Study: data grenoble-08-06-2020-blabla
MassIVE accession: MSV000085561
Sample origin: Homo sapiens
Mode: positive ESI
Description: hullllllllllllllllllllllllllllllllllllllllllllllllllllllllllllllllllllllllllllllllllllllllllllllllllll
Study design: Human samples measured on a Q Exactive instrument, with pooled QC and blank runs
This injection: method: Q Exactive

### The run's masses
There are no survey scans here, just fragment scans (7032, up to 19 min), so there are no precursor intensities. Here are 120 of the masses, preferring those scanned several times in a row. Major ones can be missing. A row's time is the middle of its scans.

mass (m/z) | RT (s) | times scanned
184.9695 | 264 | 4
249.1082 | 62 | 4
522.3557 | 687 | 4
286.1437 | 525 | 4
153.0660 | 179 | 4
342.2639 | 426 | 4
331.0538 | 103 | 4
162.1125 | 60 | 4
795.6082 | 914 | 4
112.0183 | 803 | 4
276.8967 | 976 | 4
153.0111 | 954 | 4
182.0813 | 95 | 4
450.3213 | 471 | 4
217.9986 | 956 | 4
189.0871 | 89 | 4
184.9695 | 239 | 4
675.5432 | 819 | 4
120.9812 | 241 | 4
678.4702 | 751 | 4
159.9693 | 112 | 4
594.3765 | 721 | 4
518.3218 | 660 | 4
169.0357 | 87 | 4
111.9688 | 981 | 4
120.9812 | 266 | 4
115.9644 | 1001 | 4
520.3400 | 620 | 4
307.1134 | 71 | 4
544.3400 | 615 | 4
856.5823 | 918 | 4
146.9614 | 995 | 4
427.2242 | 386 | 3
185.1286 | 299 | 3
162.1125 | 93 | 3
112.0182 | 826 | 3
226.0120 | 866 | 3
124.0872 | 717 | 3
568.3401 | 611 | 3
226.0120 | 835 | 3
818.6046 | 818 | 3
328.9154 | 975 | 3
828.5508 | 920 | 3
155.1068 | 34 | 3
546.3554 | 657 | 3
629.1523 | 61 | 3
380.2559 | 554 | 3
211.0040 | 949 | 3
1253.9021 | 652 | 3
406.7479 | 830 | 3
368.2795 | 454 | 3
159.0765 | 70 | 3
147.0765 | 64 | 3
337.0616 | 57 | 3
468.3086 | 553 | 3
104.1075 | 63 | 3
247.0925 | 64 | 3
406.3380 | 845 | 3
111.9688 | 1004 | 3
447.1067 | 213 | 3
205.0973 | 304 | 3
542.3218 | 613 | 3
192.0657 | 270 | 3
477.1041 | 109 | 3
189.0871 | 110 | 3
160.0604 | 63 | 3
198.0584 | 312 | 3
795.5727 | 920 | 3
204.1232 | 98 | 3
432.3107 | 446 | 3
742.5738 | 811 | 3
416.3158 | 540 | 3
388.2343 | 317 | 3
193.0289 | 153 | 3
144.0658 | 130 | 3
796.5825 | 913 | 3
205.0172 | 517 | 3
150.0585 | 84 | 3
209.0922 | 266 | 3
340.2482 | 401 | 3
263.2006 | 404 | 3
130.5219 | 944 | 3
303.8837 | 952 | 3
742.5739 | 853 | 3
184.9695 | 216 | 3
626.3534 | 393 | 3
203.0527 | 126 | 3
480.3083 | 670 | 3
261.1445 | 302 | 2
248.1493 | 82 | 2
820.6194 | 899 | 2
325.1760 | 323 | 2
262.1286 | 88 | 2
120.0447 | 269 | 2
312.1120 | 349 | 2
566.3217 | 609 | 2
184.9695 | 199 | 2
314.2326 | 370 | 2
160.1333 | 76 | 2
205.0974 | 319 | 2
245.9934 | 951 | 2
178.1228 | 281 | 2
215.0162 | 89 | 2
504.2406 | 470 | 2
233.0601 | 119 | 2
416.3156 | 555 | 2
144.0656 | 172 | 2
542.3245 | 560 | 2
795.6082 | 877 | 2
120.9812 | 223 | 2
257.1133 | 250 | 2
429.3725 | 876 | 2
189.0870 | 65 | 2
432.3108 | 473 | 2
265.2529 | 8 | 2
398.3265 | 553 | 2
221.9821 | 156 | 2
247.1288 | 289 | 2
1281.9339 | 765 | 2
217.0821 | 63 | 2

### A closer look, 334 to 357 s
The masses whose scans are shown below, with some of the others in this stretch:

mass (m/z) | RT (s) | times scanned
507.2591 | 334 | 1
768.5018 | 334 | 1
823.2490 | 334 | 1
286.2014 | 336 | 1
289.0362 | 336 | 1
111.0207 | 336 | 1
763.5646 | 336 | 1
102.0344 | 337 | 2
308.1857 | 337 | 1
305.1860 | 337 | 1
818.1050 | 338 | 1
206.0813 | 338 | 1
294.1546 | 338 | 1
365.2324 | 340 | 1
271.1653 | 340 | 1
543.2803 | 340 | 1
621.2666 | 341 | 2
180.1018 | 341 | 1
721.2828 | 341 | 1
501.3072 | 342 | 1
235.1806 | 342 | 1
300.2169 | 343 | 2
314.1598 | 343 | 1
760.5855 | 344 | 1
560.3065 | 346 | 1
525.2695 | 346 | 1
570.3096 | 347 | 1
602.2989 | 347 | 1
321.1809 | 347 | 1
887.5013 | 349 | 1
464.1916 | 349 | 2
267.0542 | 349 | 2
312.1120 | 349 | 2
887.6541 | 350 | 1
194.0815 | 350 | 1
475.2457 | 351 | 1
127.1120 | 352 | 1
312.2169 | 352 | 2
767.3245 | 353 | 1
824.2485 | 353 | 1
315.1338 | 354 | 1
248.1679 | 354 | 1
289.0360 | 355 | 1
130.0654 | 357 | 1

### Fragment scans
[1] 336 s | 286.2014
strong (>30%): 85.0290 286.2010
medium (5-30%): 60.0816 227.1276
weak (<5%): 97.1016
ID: Composition C15H28NO4+; not identified further.
Peaks:
286.2010 precursor
85.0290 C4H5O2+
60.0816 C3H10N+

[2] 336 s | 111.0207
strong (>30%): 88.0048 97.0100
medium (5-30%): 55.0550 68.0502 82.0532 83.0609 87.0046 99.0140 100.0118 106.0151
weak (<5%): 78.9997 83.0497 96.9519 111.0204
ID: No annotation.

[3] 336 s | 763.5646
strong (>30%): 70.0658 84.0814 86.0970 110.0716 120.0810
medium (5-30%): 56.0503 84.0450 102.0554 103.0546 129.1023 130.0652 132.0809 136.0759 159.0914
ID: By mass alone: 136.0759 C8H10NO+, 132.0809 C9H10N+, 130.0652 C9H8N+, 129.1023 C6H13N2O+, 120.0810 C8H10N+, 110.0716 C5H8N3+, 103.0546 C8H7+, 102.0554 C4H8NO2+, 86.0970 C5H12N+, 84.0814 C5H10N+, 84.0450 C4H6NO+, 70.0658 C4H8N+. Often a marker: 136.0759 (tyrosine immonium), 130.0652 (indole methylene), 120.0810 (phenylalanine immonium); isomers are possible.

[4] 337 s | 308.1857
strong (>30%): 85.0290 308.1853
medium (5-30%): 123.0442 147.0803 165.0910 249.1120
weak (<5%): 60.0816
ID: Composition C17H26NO4+; not identified further.
Peaks:
308.1853 precursor
165.0910 C10H13O2+
147.0803 C10H11O+
123.0442 C7H7O2+
85.0290 C4H5O2+

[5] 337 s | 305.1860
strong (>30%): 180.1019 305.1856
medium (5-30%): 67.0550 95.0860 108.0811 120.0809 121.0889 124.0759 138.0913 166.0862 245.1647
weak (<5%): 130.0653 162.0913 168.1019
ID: Composition C17H25N2O3+; not identified further.
Peaks:
305.1856 precursor
180.1019 C10H14NO2+
168.1019 C9H14NO2+
166.0862 C9H12NO2+
162.0913 C10H12NO+
138.0913 C8H12NO+
130.0653 C9H8N+
124.0759 C7H10NO+
120.0809 C8H10N+
108.0811 C7H10N+
95.0860 C7H11+
67.0550 C5H7+

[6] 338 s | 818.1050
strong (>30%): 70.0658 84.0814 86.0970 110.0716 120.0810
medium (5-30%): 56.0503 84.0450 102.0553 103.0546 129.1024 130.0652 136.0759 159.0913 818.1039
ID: By mass alone: 136.0759 C8H10NO+, 130.0652 C9H8N+, 129.1024 C6H13N2O+, 120.0810 C8H10N+, 110.0716 C5H8N3+, 103.0546 C8H7+, 102.0553 C4H8NO2+, 86.0970 C5H12N+, 84.0814 C5H10N+, 84.0450 C4H6NO+, 70.0658 C4H8N+. Often a marker: 120.0810 (phenylalanine immonium), 110.0716 (histidine immonium), 84.0814 (lysine or pipecolate immonium); isomers are possible.

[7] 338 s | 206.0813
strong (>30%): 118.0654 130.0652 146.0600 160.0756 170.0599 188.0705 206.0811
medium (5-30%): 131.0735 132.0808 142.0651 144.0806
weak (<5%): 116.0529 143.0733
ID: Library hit: Indolelactic acid; C11H11NO3; [M+H]+; O=C(O)C(O)Cc1c[nH]c2ccccc12. Regioisomers cannot be ruled out by MS2.
Peaks:
206.0811 precursor
188.0705 C11H10NO2+ (loss of H2O)
170.0599 C11H8NO+ (loss of 2 H2O)
160.0756 C10H10NO+ (loss of CH2O2)
146.0600 C9H8NO+ (loss of C2H4O2)
144.0806 C10H10N+ (loss of CH2O3)
142.0651 C10H8N+ (loss of CH2O2 + H2O)
132.0808 C9H10N+ (piece *Cc1c[nH]c2ccccc12)
130.0652 C9H8N+ indolylmethyl (quinolinium)
118.0654 C8H8N+ (piece *c1c[nH]c2ccccc12)

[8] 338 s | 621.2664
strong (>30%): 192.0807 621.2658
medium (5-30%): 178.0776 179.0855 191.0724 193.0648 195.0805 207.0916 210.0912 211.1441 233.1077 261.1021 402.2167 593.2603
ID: Likely formula C31H36N6O8 ([M+H]+, ion C31H37N6O8+).
Structure candidates for C31H36N6O8 [M+H]+, most likely first:
CCCCC1=NC2(CCC(O)C2)C(=O)N1Cc1ccc(-c2ccccc2-c2nnn(C3OC(C(=O)O)C(O)C(O)C3O)n2)cc1 (in silico), p=0.15
O=C(O)C1OC(n2nnc(-c3ccccc3-c3ccc(CN4C(=O)C5(CCCC5)N=C4CCCCO)cc3)n2)C(O)C(O)C1O (in silico), p=0.03
other, p=0.82
Peaks:
621.2658 precursor
261.1021 C15H11N5+•
233.1077 C16H13N2+
211.1441 C11H19N2O2+
210.0912 C14H12NO+
207.0916 C14H11N2+
195.0805 C14H11O+
193.0648 C14H9O+
192.0807 C14H10N+
179.0855 C14H11+
178.0776 C14H10+•

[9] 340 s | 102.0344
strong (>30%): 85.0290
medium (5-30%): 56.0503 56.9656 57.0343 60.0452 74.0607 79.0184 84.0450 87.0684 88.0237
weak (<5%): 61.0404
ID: Unknown.

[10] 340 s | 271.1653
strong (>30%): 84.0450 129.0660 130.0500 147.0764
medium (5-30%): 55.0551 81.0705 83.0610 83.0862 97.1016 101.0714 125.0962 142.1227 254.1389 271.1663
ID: Likely formula C13H22N2O4 ([M+H]+, ion C13H23N2O4+).
Peaks:
271.1663 precursor
254.1389 C13H20NO4+ (loss of NH3)
147.0764 C5H11N2O3+
142.1227 C8H16NO+
130.0500 C5H8NO3+
129.0660 C5H9N2O2+
125.0962 C8H13O+
101.0714 C4H9N2O+
97.1016 C7H13+
84.0450 C4H6NO+
83.0862 C6H11+
83.0610 C4H7N2+
81.0705 C6H9+
55.0551 C4H7+

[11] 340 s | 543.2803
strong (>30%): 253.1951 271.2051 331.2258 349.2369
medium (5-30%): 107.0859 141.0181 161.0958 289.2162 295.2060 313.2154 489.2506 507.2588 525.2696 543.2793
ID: Likely formula C27H42O11 ([M+H]+, ion C27H43O11+).

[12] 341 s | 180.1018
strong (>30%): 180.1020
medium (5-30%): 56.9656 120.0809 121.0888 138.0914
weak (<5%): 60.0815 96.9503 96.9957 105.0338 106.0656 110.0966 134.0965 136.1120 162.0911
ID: Composition C10H14NO2+; not identified further.
Peaks:
180.1020 precursor
162.0911 C10H12NO+ (loss of H2O)
138.0914 C8H12NO+ (loss of C2H2O)
136.1120 C9H14N+ (loss of CO2)
134.0965 C9H12N+ (loss of CH2O2)
121.0888 C8H11N+•
120.0809 C8H10N+ (loss of C2H4O2)
110.0966 C7H12N+ (loss of C3H2O2)
106.0656 C7H8N+ (loss of C3H6O2)
105.0338 C7H5O+ (loss of C3H9NO)
60.0815 C3H10N+

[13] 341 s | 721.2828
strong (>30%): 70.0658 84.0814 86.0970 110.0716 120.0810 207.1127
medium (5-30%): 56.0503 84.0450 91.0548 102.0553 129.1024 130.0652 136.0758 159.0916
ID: By mass alone: 136.0758 C8H10NO+, 130.0652 C9H8N+, 129.1024 C6H13N2O+, 120.0810 C8H10N+, 110.0716 C5H8N3+, 102.0553 C4H8NO2+, 91.0548 C7H7+, 86.0970 C5H12N+, 84.0814 C5H10N+, 84.0450 C4H6NO+, 70.0658 C4H8N+. Often a marker: 136.0758 (tyrosine immonium), 130.0652 (indole methylene), 120.0810 (phenylalanine immonium); isomers are possible.

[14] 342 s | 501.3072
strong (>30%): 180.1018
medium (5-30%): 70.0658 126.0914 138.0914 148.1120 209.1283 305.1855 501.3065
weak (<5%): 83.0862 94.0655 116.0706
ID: By mass alone: 138.0914 C8H12NO+, 126.0914 C7H12NO+, 70.0658 C4H8N+.

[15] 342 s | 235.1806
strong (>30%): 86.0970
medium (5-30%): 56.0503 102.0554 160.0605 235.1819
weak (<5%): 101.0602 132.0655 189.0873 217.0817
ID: Likely formula C14H22N2O ([M+H]+, ion C14H23N2O+). Class: Benzene and substituted derivatives.
Peaks:
235.1819 precursor
86.0970 C5H12N+
56.0503 C3H6N+

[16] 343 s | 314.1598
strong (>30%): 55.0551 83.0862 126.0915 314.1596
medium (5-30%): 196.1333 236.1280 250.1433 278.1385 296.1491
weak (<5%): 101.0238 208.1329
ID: Composition C15H24NO6+; not identified further.
Peaks:
314.1596 precursor
236.1280 C13H18NO3+ (loss of C2H6O3)
196.1333 C11H18NO2+
126.0915 C7H12NO+
101.0238 C4H5O3+
83.0862 C6H11+
55.0551 C4H7+

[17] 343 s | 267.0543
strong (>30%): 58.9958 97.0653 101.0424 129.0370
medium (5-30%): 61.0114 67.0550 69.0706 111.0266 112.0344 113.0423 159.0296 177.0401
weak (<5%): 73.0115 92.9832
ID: By mass alone: 159.0296 C6H7O5+, 97.0653 C6H9O+, 69.0706 C5H9+, 67.0550 C5H7+. Tentative formulas, best first: C10H11N4O3S+ 0.18.

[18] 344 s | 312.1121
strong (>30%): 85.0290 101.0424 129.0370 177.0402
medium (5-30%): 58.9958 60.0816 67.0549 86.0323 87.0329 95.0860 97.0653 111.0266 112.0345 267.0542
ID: Ion formula probably C11H22NO7S+.
Peaks:
267.0542 C9H15O7S+ (loss of C2H7N)
177.0402 C6H9O6+
129.0370 C6H9OS+
111.0266 C6H7S+
101.0424 C5H9S+
97.0653 C6H9O+
95.0860 C7H11+
85.0290 C4H5O2+
67.0549 C5H7+
60.0816 C3H10N+
58.9958 C2H3S+

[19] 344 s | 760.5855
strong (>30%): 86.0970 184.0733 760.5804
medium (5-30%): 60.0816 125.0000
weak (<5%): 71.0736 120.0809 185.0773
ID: Fragments are those of a phosphatidylcholine. Mass fits PC 34:1, C42H82NO8P, as [M+H]+. Only the total of carbons and double bonds is known.
Peaks:
760.5804 precursor
184.0733 C5H15NO4P+
125.0000 C2H6O4P+
120.0809 C8H10N+
86.0970 C5H12N+
60.0816 C3H10N+

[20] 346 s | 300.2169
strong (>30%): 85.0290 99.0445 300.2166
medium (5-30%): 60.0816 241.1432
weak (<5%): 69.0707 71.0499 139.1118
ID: acylcarnitine; CAR 9:1; C16H29NO4; [M+H]+. Double-bond position and branching are not determined.
Peaks:
300.2166 precursor
99.0445 C5H7O2+
85.0290 C4H5O2+
71.0499 C4H7O+
60.0816 C3H10N+

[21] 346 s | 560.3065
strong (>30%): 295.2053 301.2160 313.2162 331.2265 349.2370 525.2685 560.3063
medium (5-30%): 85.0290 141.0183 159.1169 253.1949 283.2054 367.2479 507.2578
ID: Likely formula C27H42O11 ([M+NH4]+, ion C27H46NO11+).

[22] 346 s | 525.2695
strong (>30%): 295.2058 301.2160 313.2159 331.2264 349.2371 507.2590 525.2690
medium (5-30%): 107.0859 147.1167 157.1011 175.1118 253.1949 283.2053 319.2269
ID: Appears at about the same time as scan 21, and together they fit one molecule, C27H42O11, as [M+NH4]+ there and [M+H-H2O]+ here. The ion is then C27H41O10+.

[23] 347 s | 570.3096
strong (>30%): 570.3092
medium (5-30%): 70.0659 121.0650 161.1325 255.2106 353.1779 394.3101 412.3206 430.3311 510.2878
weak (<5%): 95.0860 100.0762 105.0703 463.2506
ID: Likely formula C29H47NO8S ([M+H]+, ion C29H48NO8S+). Class: Steroids and steroid derivatives.
Peaks:
570.3092 precursor
394.3101 C24H42O4+•
161.1325 C12H17+
121.0650 C8H9O+
105.0703 C8H9+
100.0762 C5H10NO+
95.0860 C7H11+
70.0659 C4H8N+

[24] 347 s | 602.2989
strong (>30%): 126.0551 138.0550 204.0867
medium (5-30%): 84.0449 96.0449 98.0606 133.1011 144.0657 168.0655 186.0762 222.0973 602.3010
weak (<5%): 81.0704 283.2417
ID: Ion formula probably C29H48NO10S+.
Peaks:
602.3010 precursor
222.0973 C8H16NO6+
204.0867 C8H14NO5+
186.0762 C8H12NO4+
168.0655 C8H10NO3+
144.0657 C6H10NO3+
138.0550 C7H8NO2+
133.1011 C10H13+
126.0551 C6H8NO2+
98.0606 C5H8NO+
96.0449 C5H6NO+
84.0449 C4H6NO+
81.0704 C6H9+

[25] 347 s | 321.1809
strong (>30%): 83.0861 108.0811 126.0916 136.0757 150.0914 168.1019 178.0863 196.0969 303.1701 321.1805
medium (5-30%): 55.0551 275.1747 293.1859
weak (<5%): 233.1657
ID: Likely formula C17H24N2O4 ([M+H]+, ion C17H25N2O4+).
Peaks:
321.1805 precursor
233.1657 C14H21N2O+ (loss of C3H4O3)
196.0969 C10H14NO3+
178.0863 C10H12NO2+
168.1019 C9H14NO2+
150.0914 C9H12NO+
136.0757 C8H10NO+
126.0916 C7H12NO+
108.0811 C7H10N+
83.0861 C6H11+
55.0551 C4H7+

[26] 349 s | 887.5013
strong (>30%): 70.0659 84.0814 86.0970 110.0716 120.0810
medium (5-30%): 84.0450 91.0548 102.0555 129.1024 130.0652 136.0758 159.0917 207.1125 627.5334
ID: By mass alone: 136.0758 C8H10NO+, 130.0652 C9H8N+, 129.1024 C6H13N2O+, 120.0810 C8H10N+, 110.0716 C5H8N3+, 102.0555 C4H8NO2+, 91.0548 C7H7+, 86.0970 C5H12N+, 84.0814 C5H10N+, 84.0450 C4H6NO+, 70.0659 C4H8N+. Often a marker: 136.0758 (tyrosine immonium), 120.0810 (phenylalanine immonium), 110.0716 (histidine immonium); isomers are possible.

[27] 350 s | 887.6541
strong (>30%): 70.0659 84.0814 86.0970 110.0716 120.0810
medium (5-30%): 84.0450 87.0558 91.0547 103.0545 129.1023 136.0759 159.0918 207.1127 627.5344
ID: By mass alone: 159.0918 C10H11N2+, 136.0759 C8H10NO+, 129.1023 C6H13N2O+, 120.0810 C8H10N+, 110.0716 C5H8N3+, 103.0545 C8H7+, 91.0547 C7H7+, 87.0558 C3H7N2O+, 86.0970 C5H12N+, 84.0814 C5H10N+, 84.0450 C4H6NO+, 70.0659 C4H8N+. Often a marker: 159.0918 (tryptophan immonium), 136.0759 (tyrosine immonium), 120.0810 (phenylalanine immonium); isomers are possible.

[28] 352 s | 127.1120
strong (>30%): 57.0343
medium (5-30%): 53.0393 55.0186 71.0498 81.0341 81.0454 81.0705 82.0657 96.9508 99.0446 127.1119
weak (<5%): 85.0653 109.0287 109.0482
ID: Likely formula C8H14O ([M+H]+, ion C8H15O+).
Structure candidates for C8H14O [M+H]+, most likely first:
octenal, CCCCCC=CC=O, p=0.46
Oct-1-en-3-one, C=CC(=O)CCCCC, p=0.20
5-methylhept-1-en-3-one, C=CC(=O)CC(C)CC, p=0.04
other, p=0.30
Peaks:
127.1119 precursor
85.0653 C5H9O+ (loss of C3H6)
81.0705 C6H9+ (loss of C2H6O)
71.0498 C4H7O+ (loss of C4H8)
57.0343 C3H5O+ (loss of C5H10)
55.0186 C3H3O+ (loss of C5H12)
53.0393 C4H5+ (loss of C4H10O)

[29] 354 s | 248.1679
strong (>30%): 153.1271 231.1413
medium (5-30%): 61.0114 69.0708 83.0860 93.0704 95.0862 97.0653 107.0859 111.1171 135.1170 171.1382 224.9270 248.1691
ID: Composition C12H26NO2S+; not identified further.
Peaks:
248.1691 precursor
231.1413 C12H23O2S+ (loss of NH3)
171.1382 C10H19O2+ (loss of C2H7NS)
153.1271 C10H17O+
135.1170 C10H15+
111.1171 C8H15+
107.0859 C8H11+
97.0653 C6H9O+
95.0862 C7H11+
93.0704 C7H9+
83.0860 C6H11+
69.0708 C5H9+
61.0114 C2H5S+

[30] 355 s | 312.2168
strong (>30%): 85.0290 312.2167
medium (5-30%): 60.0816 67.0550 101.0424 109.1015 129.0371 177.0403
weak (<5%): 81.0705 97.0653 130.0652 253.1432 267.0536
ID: Lipid: CAR 10:2 (C17H29NO4, [M+H]+).
Peaks:
312.2167 precursor
109.1015 C8H13+
97.0653 C6H9O+
85.0290 C4H5O2+
81.0705 C6H9+
67.0550 C5H7+
60.0816 C3H10N+

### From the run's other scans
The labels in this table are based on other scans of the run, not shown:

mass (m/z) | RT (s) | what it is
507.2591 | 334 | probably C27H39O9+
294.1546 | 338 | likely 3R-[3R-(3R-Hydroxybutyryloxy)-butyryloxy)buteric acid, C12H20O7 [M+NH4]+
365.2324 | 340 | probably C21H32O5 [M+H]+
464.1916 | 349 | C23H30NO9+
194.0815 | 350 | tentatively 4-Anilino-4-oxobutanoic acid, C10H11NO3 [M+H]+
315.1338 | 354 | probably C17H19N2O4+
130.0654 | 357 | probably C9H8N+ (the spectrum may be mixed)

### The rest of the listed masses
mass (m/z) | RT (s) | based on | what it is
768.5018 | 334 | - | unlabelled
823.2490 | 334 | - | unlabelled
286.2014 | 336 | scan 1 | C15H28NO4+
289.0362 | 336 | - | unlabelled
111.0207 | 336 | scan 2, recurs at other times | unlabelled (perhaps background, or a peak's tail)
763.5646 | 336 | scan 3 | unlabelled
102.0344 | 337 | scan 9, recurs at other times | unlabelled (perhaps background, or a peak's tail)
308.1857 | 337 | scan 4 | C17H26NO4+
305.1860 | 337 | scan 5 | C17H25N2O3+
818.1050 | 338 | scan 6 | unlabelled
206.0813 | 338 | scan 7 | putatively Indolelactic acid, C11H11NO3 [M+H]+
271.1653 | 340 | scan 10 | probably C13H22N2O4 [M+H]+
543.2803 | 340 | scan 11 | probably C27H42O11 [M+H]+
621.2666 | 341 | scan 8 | probably C31H36N6O8 [M+H]+
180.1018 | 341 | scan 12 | C10H14NO2+
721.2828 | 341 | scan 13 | unlabelled
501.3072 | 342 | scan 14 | unlabelled
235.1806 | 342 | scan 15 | probably C14H22N2O [M+H]+
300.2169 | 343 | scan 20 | CAR 9:1, C16H29NO4 [M+H]+
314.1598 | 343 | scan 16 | C15H24NO6+
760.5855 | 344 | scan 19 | PC 34:1, C42H82NO8P [M+H]+
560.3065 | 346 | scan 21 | probably C27H42O11 [M+NH4]+
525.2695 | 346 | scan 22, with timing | probably [M+H-H2O]+ of the molecule that gives 560.3065 (C27H42O11)
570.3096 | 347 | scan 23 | probably C29H47NO8S [M+H]+
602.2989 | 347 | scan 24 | tentatively C29H48NO10S+
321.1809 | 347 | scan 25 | probably C17H24N2O4 [M+H]+
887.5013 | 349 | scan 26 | unlabelled
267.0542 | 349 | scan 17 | unlabelled
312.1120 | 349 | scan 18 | tentatively C11H22NO7S+
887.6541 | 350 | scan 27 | unlabelled
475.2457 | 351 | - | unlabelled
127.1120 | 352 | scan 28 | probably C8H14O [M+H]+
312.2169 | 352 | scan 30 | CAR 10:2, C17H29NO4 [M+H]+
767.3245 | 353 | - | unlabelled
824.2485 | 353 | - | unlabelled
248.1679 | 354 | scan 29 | C12H26NO2S+
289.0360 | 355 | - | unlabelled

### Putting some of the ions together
- At 346 s, 2 masses probably come from one molecule, C27H42O11: 560.3065 [M+NH4]+ and 525.2695 [M+H-H2O]+.